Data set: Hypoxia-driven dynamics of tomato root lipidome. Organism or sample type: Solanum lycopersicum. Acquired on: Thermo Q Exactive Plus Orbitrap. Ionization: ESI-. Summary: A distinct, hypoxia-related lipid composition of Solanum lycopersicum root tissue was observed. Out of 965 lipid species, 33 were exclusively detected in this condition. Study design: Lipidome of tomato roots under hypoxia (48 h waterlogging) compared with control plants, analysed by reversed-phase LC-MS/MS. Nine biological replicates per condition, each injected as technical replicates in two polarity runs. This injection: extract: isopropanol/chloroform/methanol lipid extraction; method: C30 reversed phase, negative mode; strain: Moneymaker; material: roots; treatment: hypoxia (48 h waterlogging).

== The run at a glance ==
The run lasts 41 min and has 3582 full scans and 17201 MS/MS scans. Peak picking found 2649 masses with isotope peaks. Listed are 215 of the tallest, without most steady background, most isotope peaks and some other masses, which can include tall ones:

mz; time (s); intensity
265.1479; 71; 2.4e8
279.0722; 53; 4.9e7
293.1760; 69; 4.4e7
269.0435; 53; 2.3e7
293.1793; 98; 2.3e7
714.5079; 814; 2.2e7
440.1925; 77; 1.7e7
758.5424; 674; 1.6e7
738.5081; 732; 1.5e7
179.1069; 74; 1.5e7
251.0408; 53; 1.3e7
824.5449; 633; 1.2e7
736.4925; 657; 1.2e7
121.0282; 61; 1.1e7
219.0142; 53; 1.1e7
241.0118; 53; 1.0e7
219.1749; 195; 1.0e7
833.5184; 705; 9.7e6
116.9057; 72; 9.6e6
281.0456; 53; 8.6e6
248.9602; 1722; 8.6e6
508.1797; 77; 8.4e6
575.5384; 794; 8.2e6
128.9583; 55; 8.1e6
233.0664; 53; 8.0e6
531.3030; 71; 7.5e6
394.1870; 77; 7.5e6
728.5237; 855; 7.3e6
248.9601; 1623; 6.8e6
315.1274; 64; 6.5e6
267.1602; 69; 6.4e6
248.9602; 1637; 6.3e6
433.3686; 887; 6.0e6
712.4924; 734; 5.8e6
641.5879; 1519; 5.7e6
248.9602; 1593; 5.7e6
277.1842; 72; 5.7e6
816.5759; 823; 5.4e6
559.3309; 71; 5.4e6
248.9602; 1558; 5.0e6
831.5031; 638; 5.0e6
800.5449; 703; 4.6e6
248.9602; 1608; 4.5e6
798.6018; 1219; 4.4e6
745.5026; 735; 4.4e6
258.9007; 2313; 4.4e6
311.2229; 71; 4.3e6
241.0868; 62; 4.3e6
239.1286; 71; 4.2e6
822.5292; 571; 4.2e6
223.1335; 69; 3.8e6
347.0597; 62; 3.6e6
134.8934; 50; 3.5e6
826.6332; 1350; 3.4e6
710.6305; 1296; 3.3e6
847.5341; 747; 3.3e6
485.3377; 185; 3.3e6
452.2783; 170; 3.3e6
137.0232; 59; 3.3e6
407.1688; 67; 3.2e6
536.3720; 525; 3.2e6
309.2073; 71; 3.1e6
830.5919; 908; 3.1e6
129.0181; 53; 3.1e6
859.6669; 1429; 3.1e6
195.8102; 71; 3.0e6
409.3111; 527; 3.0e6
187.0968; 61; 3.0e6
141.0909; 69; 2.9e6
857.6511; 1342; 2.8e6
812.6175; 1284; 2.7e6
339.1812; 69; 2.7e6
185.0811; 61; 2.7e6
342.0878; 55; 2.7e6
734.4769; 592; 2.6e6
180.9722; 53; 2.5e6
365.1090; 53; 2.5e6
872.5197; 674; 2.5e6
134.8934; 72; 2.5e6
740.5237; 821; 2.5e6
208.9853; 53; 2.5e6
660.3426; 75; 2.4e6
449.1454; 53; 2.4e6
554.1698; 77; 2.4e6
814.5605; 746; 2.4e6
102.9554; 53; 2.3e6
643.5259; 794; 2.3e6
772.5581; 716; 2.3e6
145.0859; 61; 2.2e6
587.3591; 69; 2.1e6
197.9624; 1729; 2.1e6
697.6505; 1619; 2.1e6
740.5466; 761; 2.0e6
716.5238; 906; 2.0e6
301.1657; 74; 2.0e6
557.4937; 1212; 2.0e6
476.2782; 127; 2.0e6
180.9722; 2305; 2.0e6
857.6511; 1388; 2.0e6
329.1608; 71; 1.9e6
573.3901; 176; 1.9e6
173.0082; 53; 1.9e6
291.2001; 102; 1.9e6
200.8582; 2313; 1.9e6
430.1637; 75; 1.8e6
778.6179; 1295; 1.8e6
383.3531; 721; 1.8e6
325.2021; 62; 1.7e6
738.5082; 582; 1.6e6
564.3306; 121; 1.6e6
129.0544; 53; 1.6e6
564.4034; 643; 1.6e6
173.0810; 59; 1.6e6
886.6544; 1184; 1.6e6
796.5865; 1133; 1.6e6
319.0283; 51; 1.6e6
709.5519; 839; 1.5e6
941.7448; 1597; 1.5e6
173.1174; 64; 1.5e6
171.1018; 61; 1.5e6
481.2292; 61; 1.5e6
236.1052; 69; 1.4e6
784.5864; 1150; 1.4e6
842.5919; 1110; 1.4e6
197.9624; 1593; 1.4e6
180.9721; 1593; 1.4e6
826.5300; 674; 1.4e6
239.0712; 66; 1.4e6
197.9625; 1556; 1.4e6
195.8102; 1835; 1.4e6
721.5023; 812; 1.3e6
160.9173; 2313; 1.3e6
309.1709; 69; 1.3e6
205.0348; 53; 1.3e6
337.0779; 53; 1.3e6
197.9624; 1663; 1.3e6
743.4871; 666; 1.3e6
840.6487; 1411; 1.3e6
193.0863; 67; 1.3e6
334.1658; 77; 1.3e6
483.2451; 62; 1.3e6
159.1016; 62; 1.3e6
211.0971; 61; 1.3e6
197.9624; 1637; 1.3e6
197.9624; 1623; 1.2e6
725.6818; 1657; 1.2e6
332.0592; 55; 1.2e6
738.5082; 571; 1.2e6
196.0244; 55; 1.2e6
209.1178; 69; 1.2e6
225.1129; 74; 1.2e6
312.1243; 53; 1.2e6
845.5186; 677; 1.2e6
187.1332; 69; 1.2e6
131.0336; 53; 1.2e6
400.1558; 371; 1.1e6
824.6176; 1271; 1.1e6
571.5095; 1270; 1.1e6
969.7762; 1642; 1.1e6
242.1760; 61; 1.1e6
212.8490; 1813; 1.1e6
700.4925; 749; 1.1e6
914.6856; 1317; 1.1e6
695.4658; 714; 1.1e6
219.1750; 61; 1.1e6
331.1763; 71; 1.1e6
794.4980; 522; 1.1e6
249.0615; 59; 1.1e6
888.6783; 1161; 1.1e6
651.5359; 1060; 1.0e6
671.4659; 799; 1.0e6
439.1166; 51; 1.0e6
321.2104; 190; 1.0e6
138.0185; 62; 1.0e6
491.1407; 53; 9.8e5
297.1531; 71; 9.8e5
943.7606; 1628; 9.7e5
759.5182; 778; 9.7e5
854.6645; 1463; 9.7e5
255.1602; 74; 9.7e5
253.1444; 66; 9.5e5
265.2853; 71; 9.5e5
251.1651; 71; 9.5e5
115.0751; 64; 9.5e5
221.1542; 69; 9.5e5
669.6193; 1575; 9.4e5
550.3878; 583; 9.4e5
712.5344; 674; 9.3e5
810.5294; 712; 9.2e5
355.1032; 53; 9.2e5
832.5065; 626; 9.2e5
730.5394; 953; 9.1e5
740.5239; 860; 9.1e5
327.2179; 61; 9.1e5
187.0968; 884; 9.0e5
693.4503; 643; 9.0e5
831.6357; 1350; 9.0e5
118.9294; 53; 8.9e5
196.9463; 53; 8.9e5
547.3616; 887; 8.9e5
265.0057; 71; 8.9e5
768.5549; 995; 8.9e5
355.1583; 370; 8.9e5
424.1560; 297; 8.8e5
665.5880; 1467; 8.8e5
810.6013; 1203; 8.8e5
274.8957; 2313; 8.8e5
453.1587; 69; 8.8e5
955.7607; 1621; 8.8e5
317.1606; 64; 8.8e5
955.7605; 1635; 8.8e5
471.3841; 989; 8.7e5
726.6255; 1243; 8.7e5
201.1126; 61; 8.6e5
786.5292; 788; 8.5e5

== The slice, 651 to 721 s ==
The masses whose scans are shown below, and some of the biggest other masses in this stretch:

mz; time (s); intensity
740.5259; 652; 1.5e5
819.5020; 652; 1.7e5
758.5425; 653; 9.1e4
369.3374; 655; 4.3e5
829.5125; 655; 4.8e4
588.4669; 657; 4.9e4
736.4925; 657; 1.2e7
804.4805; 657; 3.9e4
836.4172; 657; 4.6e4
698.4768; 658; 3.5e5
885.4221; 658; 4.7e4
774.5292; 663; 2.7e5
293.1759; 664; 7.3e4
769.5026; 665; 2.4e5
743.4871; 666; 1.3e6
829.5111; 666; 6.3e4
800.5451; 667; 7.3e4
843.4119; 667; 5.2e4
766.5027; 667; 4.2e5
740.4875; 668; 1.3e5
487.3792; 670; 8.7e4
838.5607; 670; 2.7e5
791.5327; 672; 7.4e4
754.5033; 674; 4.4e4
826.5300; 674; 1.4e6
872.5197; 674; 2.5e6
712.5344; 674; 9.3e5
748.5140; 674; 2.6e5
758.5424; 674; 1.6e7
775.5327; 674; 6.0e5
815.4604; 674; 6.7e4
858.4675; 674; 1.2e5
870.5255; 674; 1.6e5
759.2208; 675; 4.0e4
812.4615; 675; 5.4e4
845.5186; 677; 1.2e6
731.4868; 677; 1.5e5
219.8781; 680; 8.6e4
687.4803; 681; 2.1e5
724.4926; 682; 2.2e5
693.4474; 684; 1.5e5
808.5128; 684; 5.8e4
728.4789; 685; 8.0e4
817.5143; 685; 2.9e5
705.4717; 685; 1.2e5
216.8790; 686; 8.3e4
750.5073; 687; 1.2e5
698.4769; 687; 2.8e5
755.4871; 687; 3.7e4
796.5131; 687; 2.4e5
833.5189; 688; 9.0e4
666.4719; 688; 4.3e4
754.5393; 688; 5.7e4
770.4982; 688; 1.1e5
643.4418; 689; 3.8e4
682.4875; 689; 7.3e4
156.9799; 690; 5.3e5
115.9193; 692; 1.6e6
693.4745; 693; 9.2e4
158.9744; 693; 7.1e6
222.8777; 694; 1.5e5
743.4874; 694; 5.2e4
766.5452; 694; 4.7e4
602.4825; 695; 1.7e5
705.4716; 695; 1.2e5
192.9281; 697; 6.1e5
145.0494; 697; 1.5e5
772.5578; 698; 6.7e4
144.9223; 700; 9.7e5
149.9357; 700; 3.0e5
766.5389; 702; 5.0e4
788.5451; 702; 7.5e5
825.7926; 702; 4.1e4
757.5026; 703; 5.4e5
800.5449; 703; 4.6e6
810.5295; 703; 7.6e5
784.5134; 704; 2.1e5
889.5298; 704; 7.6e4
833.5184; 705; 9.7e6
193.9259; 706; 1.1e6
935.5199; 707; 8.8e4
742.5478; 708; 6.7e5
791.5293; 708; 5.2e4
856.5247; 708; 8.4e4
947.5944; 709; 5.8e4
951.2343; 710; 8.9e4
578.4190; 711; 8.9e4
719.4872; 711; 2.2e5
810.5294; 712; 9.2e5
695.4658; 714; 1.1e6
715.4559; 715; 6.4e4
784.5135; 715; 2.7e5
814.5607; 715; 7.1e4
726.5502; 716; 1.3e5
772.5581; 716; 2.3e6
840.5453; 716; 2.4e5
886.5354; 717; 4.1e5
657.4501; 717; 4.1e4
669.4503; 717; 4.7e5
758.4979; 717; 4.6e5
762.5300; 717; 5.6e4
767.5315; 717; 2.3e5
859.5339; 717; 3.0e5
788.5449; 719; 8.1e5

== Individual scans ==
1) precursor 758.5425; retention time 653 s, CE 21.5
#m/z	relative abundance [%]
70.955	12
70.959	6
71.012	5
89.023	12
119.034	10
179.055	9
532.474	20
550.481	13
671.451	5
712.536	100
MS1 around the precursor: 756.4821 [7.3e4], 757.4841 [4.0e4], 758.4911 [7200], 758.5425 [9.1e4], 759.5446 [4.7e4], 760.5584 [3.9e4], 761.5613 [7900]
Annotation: Composition C41H76NO11-; not identified further. Estimated probability 1.00. Class: Sphingolipids.
Peaks:
- 712.536 C40H74NO9-
- 532.474 C34H62NO3-
- 179.055 C6H11O6-

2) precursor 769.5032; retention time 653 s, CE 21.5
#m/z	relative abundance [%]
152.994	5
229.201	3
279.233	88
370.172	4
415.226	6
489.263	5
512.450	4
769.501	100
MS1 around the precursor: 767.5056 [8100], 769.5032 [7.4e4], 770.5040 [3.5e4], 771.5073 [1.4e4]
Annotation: C42H74O10P-; most likely C42H75O10P as [M-H]-. No structure assigned. Estimated probability 0.99. Class: Glycerophospholipids.
Peaks:
- 769.501 C42H74O10P- (precursor)
- 489.263 C24H42O8P-
- 415.226 C21H36O6P-
- 279.233 C18H31O2-

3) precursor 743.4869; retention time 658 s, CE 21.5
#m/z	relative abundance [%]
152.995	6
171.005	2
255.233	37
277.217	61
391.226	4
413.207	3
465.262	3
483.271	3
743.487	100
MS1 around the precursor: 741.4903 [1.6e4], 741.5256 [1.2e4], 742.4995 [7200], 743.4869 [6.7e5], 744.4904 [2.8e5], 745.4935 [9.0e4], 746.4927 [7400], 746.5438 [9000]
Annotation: [M-H]- of PG 16:0_18:3, C40H73O10P (rule-based lipid annotation).
Peaks:
- 743.487 C40H72O10P- (precursor)
- 465.262 C22H42O8P-
- 391.226 C19H36O6P-
- 277.217 C18H29O2-
- 255.233 C16H31O2-

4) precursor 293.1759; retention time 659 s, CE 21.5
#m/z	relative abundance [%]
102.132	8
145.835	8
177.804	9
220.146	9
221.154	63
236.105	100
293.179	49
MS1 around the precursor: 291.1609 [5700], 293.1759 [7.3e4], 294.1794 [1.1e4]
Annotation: C17H25O4-; most likely C17H26O4 as [M-H]-. No structure assigned. Estimated probability 0.98.
Ranked candidates for C17H26O4 [M-H]-:
- CC(C)(C)C1=CC(O)(CCC(=O)O)C=C(C(C)(C)C)C1=O (36%)
- CCOC(=O)C1=CC(O)(C(C)(C)C)C(=O)C(C(C)(C)C)=C1 (4%)
- (3,5-ditert-butyl-4-hydroxyphenyl) 3-hydroxypropanoate, CC(C)(C)c1cc(OC(=O)CCO)cc(C(C)(C)C)c1O (4%)
- something else (56%)
Peaks:
- 293.179 C17H25O4- (precursor)
- 236.105 C13H16O4-•
- 221.154 C14H21O2-

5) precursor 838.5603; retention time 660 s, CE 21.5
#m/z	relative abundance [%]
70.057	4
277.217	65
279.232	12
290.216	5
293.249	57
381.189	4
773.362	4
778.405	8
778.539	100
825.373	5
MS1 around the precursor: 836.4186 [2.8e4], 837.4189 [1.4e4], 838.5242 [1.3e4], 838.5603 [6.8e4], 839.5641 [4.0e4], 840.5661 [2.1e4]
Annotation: Fragments are those of a phosphatidylcholine. Mass fits PC 18:3_19:2, C45H80NO8P, as [M+HCOO]-.
Peaks:
- 778.539 C44H77NO8P-
- 293.249 C19H33O2-
- 279.232 C18H31O2-
- 277.217 C18H29O2-

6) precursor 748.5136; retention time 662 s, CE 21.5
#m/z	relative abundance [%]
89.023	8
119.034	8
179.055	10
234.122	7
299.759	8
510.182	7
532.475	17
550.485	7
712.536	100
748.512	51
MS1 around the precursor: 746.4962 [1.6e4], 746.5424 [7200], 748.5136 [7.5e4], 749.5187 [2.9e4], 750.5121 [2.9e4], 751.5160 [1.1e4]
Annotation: C40H75ClNO9-; most likely C40H75NO9 as [M+Cl]-. No structure assigned. Estimated probability 0.96.
Peaks:
- 748.512 C40H75ClNO9- (precursor)
- 712.536 C40H74NO9-
- 550.485 C34H64NO4-
- 532.475 C34H62NO3-

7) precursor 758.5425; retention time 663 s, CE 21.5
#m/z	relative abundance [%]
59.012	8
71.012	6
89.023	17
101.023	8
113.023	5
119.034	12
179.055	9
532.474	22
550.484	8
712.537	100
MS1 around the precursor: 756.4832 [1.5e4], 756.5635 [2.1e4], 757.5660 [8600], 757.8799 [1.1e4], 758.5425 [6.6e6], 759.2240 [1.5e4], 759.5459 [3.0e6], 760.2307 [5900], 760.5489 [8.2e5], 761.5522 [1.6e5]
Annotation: Appears at about the same time as scan 6, and together they fit one molecule, C40H75NO9, as [M+Cl]- there and [M+HCOO]- here. That would make the ion C41H76NO11-.
Peaks:
- 712.537 C40H74NO9-
- 550.484 C34H64NO4-
- 532.474 C34H62NO3-
- 179.055 C6H11O6-

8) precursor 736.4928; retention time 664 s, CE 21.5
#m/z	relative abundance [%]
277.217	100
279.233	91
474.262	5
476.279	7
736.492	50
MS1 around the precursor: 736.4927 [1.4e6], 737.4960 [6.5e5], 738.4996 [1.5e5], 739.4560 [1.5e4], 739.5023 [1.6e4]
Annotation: Level 3: PE 18:2_18:3 | C41H72NO8P | [M-H]-. Double-bond positions are not determined.
Peaks:
- 736.492 C41H71NO8P- (precursor)
- 476.279 C23H43NO7P-
- 474.262 C23H41NO7P-
- 279.233 C18H31O2-
- 277.217 C18H29O2-

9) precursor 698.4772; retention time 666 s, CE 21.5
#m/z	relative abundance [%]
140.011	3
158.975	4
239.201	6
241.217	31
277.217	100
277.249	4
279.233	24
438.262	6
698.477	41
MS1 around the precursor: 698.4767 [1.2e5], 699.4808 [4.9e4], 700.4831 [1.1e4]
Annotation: Fragments are those of a phosphatidylethanolamine. Mass fits PE 15:0_18:3, C38H70NO8P, as [M-H]-. Chain lengths come from the fragments; sn-positions and double-bond positions are open.
Peaks:
- 698.477 C38H69NO8P- (precursor)
- 438.262 C20H41NO7P-
- 279.233 C18H31O2-
- 277.217 C18H29O2-
- 241.217 C15H29O2-
- 239.201 C15H27O2-

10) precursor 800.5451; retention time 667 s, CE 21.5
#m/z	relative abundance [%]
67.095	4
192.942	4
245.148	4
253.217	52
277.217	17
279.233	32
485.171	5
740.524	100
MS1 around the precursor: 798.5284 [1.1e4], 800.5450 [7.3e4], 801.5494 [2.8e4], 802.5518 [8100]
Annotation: phosphatidylcholine; PC 16:1_18:2; C42H78NO8P; [M+HCOO]-.
Peaks:
- 740.524 C41H75NO8P-
- 279.233 C18H31O2-
- 277.217 C18H29O2-
- 253.217 C16H29O2-

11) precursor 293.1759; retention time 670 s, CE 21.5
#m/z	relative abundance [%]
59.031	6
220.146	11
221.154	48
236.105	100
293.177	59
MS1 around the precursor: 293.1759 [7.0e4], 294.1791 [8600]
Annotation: C17H25O4-; most likely C17H26O4 as [M-H]-. No structure assigned. Estimated probability 0.99.
Ranked candidates for C17H26O4 [M-H]-:
- CC(C)(C)C1=CC(O)(CCC(=O)O)C=C(C(C)(C)C)C1=O (37%)
- CCOC(=O)C1=CC(O)(C(C)(C)C)C(=O)C(C(C)(C)C)=C1 (4%)
- (3,5-ditert-butyl-4-hydroxyphenyl) 3-hydroxypropanoate, CC(C)(C)c1cc(OC(=O)CCO)cc(C(C)(C)C)c1O (4%)
- something else (55%)
Peaks:
- 293.177 C17H25O4- (precursor)
- 236.105 C13H16O4-•
- 221.154 C14H21O2-
- 220.146 C14H20O2-•

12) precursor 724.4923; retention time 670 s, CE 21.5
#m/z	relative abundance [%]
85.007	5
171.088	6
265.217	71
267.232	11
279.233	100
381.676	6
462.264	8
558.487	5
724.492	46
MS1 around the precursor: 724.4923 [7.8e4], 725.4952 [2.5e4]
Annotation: C40H71NO8P-; most likely C40H72NO8P as [M-H]-. No structure assigned. Estimated probability 0.99.
Peaks:
- 724.492 C40H71NO8P- (precursor)
- 279.233 C18H31O2-
- 267.232 C17H31O2-
- 265.217 C17H29O2-
- 85.007 H6O3P-

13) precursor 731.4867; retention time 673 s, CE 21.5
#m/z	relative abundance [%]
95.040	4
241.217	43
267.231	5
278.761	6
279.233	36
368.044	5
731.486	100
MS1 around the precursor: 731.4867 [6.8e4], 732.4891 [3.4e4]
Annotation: C39H72O10P-; most likely C39H73O10P as [M-H]-. No structure assigned. Estimated probability 0.99. Class: Glycerophospholipids.
Peaks:
- 731.486 C39H72O10P- (precursor)
- 279.233 C18H31O2-
- 241.217 C15H29O2-

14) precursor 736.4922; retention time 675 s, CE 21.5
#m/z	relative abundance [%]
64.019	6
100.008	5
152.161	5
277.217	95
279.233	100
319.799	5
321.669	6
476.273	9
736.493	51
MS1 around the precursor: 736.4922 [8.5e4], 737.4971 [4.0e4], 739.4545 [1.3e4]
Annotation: C41H71NO8P-; most likely C41H72NO8P as [M-H]-. No structure assigned. Estimated probability 0.99. Class: Glycerophospholipids.
Peaks:
- 736.493 C41H71NO8P- (precursor)
- 279.233 C18H31O2-
- 277.217 C18H29O2-
- 64.019 C4H2N-

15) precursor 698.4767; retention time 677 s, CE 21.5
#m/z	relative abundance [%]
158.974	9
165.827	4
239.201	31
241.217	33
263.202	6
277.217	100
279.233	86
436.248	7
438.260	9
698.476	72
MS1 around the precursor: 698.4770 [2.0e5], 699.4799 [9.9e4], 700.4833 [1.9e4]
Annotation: Best ion formula, uncertain: C38H69NO8P-.
Peaks:
- 698.476 C38H69NO8P- (precursor)
- 279.233 C18H31O2-
- 277.217 C18H29O2-
- 263.202 C17H27O2-
- 241.217 C15H29O2-
- 239.201 C15H27O2-

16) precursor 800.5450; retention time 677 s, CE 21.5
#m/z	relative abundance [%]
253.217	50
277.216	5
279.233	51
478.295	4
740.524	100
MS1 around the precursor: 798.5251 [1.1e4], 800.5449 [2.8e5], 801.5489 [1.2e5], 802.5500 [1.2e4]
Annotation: [M+HCOO]- of PC 16:1_18:2, C42H78NO8P (rule-based lipid annotation).
Peaks:
- 740.524 C41H75NO8P-
- 279.233 C18H31O2-
- 277.216 C18H29O2-
- 253.217 C16H29O2-

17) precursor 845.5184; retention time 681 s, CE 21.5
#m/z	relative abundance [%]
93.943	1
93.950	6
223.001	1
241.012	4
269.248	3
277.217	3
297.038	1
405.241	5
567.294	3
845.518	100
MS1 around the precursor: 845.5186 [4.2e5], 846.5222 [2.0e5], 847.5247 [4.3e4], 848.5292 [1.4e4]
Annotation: PI 17:0_18:3, C44H79O13P, [M-H]-; phosphatidylinositol by its class-specific fragments.
Peaks:
- 845.518 C44H78O13P- (precursor)
- 567.294 C26H48O11P-
- 405.241 C20H38O6P-
- 297.038 C9H14O9P-
- 277.217 C18H29O2-
- 269.248 C17H33O2-
- 241.012 C6H10O8P-
- 223.001 C6H8O7P-

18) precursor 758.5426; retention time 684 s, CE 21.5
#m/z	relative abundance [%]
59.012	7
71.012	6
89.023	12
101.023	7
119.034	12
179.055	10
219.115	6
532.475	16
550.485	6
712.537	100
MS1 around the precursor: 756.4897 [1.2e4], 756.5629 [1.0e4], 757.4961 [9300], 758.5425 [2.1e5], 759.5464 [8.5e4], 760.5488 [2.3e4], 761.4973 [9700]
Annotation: This mass peaks at the same time as that of scan 6, and the two masses fit one molecule, C40H75NO9, as [M+Cl]- there and [M+HCOO]- here. So this ion is probably C41H76NO11-.
Peaks:
- 712.537 C40H74NO9-
- 550.485 C34H64NO4-
- 179.055 C6H11O6-

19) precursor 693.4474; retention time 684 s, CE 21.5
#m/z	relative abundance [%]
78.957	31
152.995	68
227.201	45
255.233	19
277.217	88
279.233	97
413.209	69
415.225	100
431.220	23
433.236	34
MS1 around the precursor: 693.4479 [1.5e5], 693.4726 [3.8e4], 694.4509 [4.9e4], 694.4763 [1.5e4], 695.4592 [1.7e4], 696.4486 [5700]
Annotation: C39H66O8P-; most likely C39H67O8P as [M-H]-. No structure assigned. Estimated probability 0.98.
Peaks:
- 433.236 C21H38O7P-
- 431.220 C21H36O7P-
- 415.225 C21H36O6P-
- 413.209 C21H34O6P-
- 279.233 C18H31O2-
- 277.217 C18H29O2-
- 255.233 C16H31O2-
- 227.201 C14H27O2-
- 152.995 C3H6O5P-

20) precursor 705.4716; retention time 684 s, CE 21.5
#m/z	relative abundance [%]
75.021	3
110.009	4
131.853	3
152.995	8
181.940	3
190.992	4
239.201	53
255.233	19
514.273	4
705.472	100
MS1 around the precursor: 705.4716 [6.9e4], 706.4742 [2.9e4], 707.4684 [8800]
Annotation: [M-H]- of PG 15:1_16:0, C37H71O10P (rule-based lipid annotation).
Peaks:
- 705.472 C37H70O10P- (precursor)
- 255.233 C16H31O2-
- 239.201 C15H27O2-
- 152.995 C3H6O5P-

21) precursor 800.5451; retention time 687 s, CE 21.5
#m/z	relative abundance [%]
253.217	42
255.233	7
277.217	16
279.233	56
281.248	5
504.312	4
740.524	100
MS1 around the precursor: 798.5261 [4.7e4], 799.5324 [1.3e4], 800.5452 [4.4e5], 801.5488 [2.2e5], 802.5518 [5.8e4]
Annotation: PC 16:1_18:2, C42H78NO8P, [M+HCOO]-; phosphatidylcholine by its class-specific fragments.
Peaks:
- 740.524 C41H75NO8P-
- 281.248 C18H33O2-
- 279.233 C18H31O2-
- 277.217 C18H29O2-
- 255.233 C16H31O2-
- 253.217 C16H29O2-

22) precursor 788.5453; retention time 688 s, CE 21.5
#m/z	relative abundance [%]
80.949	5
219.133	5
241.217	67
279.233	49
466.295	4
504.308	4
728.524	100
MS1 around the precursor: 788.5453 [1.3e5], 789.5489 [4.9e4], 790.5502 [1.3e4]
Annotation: phosphatidylcholine; PC 15:0_18:2; C41H78NO8P; [M+HCOO]-.
Peaks:
- 728.524 C40H75NO8P-
- 466.295 C22H45NO7P-
- 279.233 C18H31O2-
- 241.217 C15H29O2-

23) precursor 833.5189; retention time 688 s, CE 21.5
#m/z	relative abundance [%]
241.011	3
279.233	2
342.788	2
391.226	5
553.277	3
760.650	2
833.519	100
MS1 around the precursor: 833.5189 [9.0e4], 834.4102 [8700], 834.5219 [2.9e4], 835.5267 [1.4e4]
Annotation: Lipid PI 34:2 (C43H79O13P, [M-H]-); chains and positions are not fixed. Estimated probability 0.96.
Peaks:
- 833.519 C43H78O13P- (precursor)
- 553.277 C25H46O11P-
- 391.226 C19H36O6P-
- 279.233 C18H31O2-
- 241.011 C6H10O8P-

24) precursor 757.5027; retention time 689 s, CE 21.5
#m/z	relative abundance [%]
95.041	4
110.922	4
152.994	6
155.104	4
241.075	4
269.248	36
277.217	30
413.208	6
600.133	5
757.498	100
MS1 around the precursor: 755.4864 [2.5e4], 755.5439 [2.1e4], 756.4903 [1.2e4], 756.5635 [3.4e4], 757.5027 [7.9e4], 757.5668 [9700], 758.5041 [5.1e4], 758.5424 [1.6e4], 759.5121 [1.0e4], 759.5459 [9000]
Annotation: [M-H]- of PG 17:0_18:3, C41H75O10P (rule-based lipid annotation). Chain lengths come from the fragments; sn-positions and double-bond positions are open.
Peaks:
- 757.498 C41H74O10P- (precursor)
- 277.217 C18H29O2-
- 269.248 C17H33O2-

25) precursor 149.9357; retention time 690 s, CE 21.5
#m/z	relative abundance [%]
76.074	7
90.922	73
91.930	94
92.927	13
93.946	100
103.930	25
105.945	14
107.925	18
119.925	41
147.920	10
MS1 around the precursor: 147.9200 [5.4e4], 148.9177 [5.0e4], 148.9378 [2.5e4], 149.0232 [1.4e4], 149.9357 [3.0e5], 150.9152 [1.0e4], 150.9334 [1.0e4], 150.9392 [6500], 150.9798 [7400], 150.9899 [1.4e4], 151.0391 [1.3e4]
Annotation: Reads as inorganic or metal-containing ion. Estimated probability 0.80.

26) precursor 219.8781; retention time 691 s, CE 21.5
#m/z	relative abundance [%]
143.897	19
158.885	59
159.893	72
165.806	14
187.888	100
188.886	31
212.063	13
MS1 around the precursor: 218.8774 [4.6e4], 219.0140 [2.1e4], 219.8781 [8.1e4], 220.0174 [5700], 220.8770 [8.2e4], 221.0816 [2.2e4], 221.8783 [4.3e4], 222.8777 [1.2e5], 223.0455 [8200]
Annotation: Reads as inorganic or metal-containing ion. Estimated probability 0.80.

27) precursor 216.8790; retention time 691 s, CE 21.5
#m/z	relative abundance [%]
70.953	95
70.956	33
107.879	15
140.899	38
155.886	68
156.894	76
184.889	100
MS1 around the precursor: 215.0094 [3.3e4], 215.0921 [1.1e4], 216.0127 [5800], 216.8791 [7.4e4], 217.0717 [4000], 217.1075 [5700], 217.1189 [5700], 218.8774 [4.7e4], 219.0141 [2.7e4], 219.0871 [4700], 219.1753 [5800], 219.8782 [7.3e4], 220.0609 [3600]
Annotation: Reads as inorganic or metal-containing ion. Estimated probability 0.80.

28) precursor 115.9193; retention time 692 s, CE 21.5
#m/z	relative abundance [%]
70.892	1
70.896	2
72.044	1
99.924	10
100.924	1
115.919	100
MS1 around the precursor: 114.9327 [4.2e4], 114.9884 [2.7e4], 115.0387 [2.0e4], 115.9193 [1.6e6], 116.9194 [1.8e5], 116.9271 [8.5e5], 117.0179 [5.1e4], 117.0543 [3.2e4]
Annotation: Reads as inorganic or metal-containing ion. A better scan would help confirm this. Estimated probability 0.78.

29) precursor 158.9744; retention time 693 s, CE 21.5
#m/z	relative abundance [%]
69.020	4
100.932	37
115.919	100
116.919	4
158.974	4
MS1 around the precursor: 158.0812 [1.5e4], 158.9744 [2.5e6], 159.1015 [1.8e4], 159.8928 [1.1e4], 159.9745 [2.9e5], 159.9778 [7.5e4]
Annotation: Reads as inorganic or metal-containing ion. Estimated probability 0.80.

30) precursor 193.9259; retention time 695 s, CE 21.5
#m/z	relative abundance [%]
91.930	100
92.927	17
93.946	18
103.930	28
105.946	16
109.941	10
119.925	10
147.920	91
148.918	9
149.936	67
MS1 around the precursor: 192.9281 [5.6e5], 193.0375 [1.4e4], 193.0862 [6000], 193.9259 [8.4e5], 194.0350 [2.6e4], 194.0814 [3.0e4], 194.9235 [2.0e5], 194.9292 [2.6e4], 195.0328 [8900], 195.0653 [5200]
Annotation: Reads as inorganic or metal-containing ion. Estimated probability 0.80.

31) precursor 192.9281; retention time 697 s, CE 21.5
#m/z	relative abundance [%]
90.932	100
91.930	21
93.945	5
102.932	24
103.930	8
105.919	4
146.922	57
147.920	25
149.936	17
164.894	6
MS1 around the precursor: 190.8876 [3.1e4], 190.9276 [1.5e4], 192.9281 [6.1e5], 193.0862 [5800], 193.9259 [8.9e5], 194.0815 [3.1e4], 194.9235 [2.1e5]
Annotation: Reads as inorganic or metal-containing ion. Estimated probability 0.80.

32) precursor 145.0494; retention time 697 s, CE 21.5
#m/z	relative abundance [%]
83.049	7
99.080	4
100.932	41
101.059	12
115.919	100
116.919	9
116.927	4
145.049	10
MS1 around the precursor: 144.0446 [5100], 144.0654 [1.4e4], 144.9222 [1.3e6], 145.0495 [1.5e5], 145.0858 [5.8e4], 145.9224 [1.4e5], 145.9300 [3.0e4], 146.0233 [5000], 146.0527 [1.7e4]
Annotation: Reads as inorganic or metal-containing ion. Estimated probability 0.80. The spectrum may be mixed.

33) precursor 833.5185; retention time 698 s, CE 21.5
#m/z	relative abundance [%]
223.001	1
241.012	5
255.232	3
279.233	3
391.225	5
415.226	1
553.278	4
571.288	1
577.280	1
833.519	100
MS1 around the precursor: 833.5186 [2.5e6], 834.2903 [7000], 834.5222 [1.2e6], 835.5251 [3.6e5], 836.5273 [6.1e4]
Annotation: phosphatidylinositol; PI 16:0_18:2; C43H79O13P; [M-H]-.
Peaks:
- 833.519 C43H78O13P- (precursor)
- 571.288 C25H48O12P-
- 553.278 C25H46O11P-
- 415.226 C21H36O6P-
- 391.225 C19H36O6P-
- 279.233 C18H31O2-
- 255.232 C16H31O2-
- 241.012 C6H10O8P-
- 223.001 C6H8O7P-

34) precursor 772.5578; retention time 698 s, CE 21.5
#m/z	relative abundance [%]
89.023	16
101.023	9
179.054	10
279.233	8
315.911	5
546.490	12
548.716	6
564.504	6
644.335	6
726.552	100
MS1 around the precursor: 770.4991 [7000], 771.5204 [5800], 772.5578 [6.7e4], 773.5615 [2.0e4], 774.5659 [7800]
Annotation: Composition C42H78NO11-; not identified further. Estimated probability 0.98.
Peaks:
- 726.552 C41H76NO9-
- 546.490 C35H64NO3-
- 279.233 C18H31O2-

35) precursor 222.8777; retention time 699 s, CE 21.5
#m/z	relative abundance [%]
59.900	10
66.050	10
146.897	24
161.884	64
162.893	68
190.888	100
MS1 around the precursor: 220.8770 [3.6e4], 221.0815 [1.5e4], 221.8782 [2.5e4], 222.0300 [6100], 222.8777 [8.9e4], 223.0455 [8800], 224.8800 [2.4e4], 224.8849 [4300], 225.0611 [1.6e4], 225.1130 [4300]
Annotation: Reads as inorganic or metal-containing ion. Estimated probability 0.80.

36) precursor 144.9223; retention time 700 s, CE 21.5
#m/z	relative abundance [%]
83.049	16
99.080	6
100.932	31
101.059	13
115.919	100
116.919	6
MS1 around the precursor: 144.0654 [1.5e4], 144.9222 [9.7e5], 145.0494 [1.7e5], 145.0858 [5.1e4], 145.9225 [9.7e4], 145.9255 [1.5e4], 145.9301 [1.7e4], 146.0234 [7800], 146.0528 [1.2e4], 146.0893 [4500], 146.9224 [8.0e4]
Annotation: Reads as inorganic or metal-containing ion. Estimated probability 0.80.

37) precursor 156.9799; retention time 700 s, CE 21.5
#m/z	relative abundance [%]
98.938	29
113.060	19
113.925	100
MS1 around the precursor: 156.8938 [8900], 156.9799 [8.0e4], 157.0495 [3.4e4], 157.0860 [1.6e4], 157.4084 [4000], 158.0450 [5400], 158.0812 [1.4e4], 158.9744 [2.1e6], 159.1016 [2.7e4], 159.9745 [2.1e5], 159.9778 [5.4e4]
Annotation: Reads as inorganic or metal-containing ion. Estimated probability 0.80.

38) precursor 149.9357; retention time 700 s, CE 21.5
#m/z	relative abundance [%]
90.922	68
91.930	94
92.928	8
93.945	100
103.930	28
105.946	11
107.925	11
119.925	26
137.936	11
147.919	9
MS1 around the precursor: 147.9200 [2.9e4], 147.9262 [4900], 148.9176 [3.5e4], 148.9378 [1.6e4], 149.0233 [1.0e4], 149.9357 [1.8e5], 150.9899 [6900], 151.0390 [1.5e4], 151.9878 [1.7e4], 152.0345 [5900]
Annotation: Reads as inorganic or metal-containing ion. Estimated probability 0.80.

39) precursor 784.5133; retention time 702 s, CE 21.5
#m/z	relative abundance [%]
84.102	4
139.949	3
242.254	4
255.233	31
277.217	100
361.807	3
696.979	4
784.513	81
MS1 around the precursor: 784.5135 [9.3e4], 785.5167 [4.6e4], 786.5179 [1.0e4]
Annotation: Probably PS 36:3, C42H76NO10P, as [M-H]-. Estimated probability 0.72.
Peaks:
- 784.513 C42H75NO10P- (precursor)
- 277.217 C18H29O2-
- 255.233 C16H31O2-

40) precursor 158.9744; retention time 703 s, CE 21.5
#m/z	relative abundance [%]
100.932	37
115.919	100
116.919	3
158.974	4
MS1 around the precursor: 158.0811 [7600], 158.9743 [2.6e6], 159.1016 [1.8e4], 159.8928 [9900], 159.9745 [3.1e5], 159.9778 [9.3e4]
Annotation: Reads as inorganic or metal-containing ion. Estimated probability 0.80.

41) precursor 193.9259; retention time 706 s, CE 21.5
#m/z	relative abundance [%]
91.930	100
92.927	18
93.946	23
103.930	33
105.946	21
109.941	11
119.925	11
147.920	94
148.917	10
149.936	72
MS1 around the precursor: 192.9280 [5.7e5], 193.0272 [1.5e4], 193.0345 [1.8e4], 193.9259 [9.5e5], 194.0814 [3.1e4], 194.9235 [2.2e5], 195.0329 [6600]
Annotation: Reads as inorganic or metal-containing ion. Estimated probability 0.80.

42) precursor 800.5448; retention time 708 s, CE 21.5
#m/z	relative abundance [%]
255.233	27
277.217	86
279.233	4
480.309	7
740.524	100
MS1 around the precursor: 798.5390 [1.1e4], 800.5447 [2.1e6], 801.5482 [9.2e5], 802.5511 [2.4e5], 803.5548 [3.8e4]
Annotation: PC 16:0_18:3, C42H78NO8P, [M+HCOO]-; phosphatidylcholine by its class-specific fragments.
Peaks:
- 740.524 C41H75NO8P-
- 480.309 C23H47NO7P-
- 279.233 C18H31O2-
- 277.217 C18H29O2-
- 255.233 C16H31O2-

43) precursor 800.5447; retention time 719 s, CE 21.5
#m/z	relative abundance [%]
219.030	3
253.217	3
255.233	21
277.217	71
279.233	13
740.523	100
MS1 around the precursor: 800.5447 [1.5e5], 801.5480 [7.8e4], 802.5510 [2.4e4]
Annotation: [M+HCOO]- of PC 16:0_18:3, C42H78NO8P (rule-based lipid annotation). Chain lengths come from the fragments; sn-positions and double-bond positions are open.
Peaks:
- 740.523 C41H75NO8P-
- 279.233 C18H31O2-
- 277.217 C18H29O2-
- 255.233 C16H31O2-

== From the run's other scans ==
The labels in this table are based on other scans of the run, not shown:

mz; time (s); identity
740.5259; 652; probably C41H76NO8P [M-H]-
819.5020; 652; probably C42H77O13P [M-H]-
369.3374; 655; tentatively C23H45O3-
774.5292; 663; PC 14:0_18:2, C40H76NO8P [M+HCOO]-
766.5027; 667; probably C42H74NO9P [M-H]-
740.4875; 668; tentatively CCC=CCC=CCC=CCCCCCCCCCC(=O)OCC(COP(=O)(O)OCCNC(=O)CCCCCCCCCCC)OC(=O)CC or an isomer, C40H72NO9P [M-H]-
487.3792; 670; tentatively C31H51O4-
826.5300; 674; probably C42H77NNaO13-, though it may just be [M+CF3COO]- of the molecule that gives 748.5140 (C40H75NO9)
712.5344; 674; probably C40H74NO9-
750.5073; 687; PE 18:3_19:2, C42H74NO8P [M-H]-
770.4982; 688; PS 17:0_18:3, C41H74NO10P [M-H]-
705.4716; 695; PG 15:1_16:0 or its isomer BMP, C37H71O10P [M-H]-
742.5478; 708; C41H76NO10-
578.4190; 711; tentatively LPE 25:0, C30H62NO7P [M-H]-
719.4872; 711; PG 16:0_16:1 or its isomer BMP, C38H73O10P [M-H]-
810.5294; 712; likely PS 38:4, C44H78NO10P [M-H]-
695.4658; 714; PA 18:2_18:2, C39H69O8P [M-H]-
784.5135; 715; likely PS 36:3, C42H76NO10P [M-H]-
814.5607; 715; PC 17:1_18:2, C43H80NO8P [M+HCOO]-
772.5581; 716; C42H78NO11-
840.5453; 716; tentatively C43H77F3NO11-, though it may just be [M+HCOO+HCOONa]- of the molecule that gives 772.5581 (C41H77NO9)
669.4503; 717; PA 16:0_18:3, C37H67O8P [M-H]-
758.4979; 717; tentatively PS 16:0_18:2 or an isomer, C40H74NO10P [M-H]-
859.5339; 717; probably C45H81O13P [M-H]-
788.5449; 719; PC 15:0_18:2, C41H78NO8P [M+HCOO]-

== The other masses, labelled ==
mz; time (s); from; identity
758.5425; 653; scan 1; C41H76NO11-
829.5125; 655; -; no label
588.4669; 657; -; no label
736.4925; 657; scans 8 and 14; PE 18:2_18:3, C41H72NO8P [M-H]-
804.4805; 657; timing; probably [M-H+HCOONa]- of the molecule that gives 736.4925 (PE 18:2_18:3)
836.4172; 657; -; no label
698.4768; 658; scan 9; PE 15:0_18:3, C38H70NO8P [M-H]-
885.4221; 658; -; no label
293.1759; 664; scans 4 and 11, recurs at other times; probably C17H26O4 [M-H]- (perhaps background, or a peak's tail)
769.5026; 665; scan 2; probably C42H75O10P [M-H]-
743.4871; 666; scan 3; PG 16:0_18:3 or its isomer BMP, C40H73O10P [M-H]-
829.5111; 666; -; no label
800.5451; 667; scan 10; PC 16:1_18:2, C42H78NO8P [M+HCOO]-
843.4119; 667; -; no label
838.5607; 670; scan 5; PC 18:3_19:2, C45H80NO8P [M+HCOO]-
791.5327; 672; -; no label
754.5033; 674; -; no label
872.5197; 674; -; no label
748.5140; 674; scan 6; probably C40H75NO9 [M+Cl]-
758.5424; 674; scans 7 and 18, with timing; probably [M+HCOO]- of the molecule that gives 748.5140 (C40H75NO9)
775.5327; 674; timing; probably [M+NO3]- of the molecule that gives 748.5140 (C40H75NO9)
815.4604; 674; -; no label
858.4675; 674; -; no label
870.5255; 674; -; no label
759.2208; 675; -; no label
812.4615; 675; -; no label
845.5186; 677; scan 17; PI 17:0_18:3, C44H79O13P [M-H]-
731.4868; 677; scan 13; probably C39H73O10P [M-H]-
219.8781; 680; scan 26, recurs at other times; probably an inorganic or metal-containing ion (perhaps background, or a peak's tail)
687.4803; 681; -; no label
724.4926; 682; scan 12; probably C40H72NO8P [M-H]-
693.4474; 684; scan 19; probably C39H67O8P [M-H]-
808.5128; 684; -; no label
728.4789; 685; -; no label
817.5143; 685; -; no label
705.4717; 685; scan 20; PG 15:1_16:0 or its isomer BMP, C37H71O10P [M-H]-
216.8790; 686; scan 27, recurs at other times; probably an inorganic or metal-containing ion (perhaps background, or a peak's tail)
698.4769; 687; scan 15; tentatively C38H69NO8P-
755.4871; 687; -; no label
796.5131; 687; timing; probably [M+HCOO]- of the molecule that gives 750.5073 (PE 18:3_19:2)
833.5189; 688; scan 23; PI 34:2, C43H79O13P [M-H]-
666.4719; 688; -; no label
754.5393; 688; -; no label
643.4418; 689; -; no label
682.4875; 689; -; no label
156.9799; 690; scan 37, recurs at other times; probably an inorganic or metal-containing ion (perhaps background, or a peak's tail)
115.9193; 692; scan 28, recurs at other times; probably an inorganic or metal-containing ion (perhaps background, or a peak's tail)
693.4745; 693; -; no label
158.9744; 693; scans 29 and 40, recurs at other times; probably an inorganic or metal-containing ion (perhaps background, or a peak's tail)
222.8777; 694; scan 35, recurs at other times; probably an inorganic or metal-containing ion (perhaps background, or a peak's tail)
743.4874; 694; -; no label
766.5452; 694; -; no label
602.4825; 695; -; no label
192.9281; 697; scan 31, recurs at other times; probably an inorganic or metal-containing ion (perhaps background, or a peak's tail)
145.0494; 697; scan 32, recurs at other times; probably an inorganic or metal-containing ion (perhaps background, or a peak's tail)
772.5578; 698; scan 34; C42H78NO11-
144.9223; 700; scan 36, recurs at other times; probably an inorganic or metal-containing ion (perhaps background, or a peak's tail)
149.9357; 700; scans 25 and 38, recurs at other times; probably an inorganic or metal-containing ion (perhaps background, or a peak's tail)
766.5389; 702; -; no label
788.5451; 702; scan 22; PC 15:0_18:2, C41H78NO8P [M+HCOO]-
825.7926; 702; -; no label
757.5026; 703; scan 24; PG 17:0_18:3 or its isomer BMP, C41H75O10P [M-H]-
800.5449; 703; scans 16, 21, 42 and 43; PC 16:1_18:2, C42H78NO8P [M+HCOO]-
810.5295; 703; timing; probably [M-H+HCOONa]- of the molecule that gives 788.5451 (PC 15:0_18:2)
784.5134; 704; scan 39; likely PS 36:3, C42H76NO10P [M-H]-
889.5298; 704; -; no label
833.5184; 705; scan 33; PI 16:0_18:2, C43H79O13P [M-H]-
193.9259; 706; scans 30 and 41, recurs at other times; probably an inorganic or metal-containing ion (perhaps background, or a peak's tail)
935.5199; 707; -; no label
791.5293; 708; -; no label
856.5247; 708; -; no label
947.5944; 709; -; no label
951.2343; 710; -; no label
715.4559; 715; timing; probably [M+HCOO]- of the molecule that gives 669.4503 (PA 16:0_18:3)
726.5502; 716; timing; probably [M-H]- of the molecule that gives 772.5581 (C41H77NO9)
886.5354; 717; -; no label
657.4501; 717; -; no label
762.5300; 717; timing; probably [M+Cl]- of the molecule that gives 772.5581 (C41H77NO9)
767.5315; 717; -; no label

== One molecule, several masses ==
- At 657 s, 2 masses probably come from one molecule, PE 18:2_18:3 (C41H72NO8P): 736.4925 [M-H]- and 804.4805 [M-H+HCOONa]-.
- At 674 s, 3 masses probably come from one molecule, C40H75NO9: 748.5140 [M+Cl]-, 758.5424 [M+HCOO]- and 775.5327 [M+NO3]-.
- At 687 s, 2 masses probably come from one molecule, PE 18:3_19:2 (C42H74NO8P): 750.5073 [M-H]- and 796.5131 [M+HCOO]-.
- At 702 s, 2 masses probably come from one molecule, PC 15:0_18:2 (C41H78NO8P): 788.5451 [M+HCOO]- and 810.5295 [M-H+HCOONa]-.
- At 716 s, 3 masses probably come from one molecule, C41H77NO9: 772.5581 [M+HCOO]-, 726.5502 [M-H]- and 762.5300 [M+Cl]-.
- At 717 s, 2 masses probably come from one molecule, PA 16:0_18:3 (C37H67O8P): 669.4503 [M-H]- and 715.4559 [M+HCOO]-.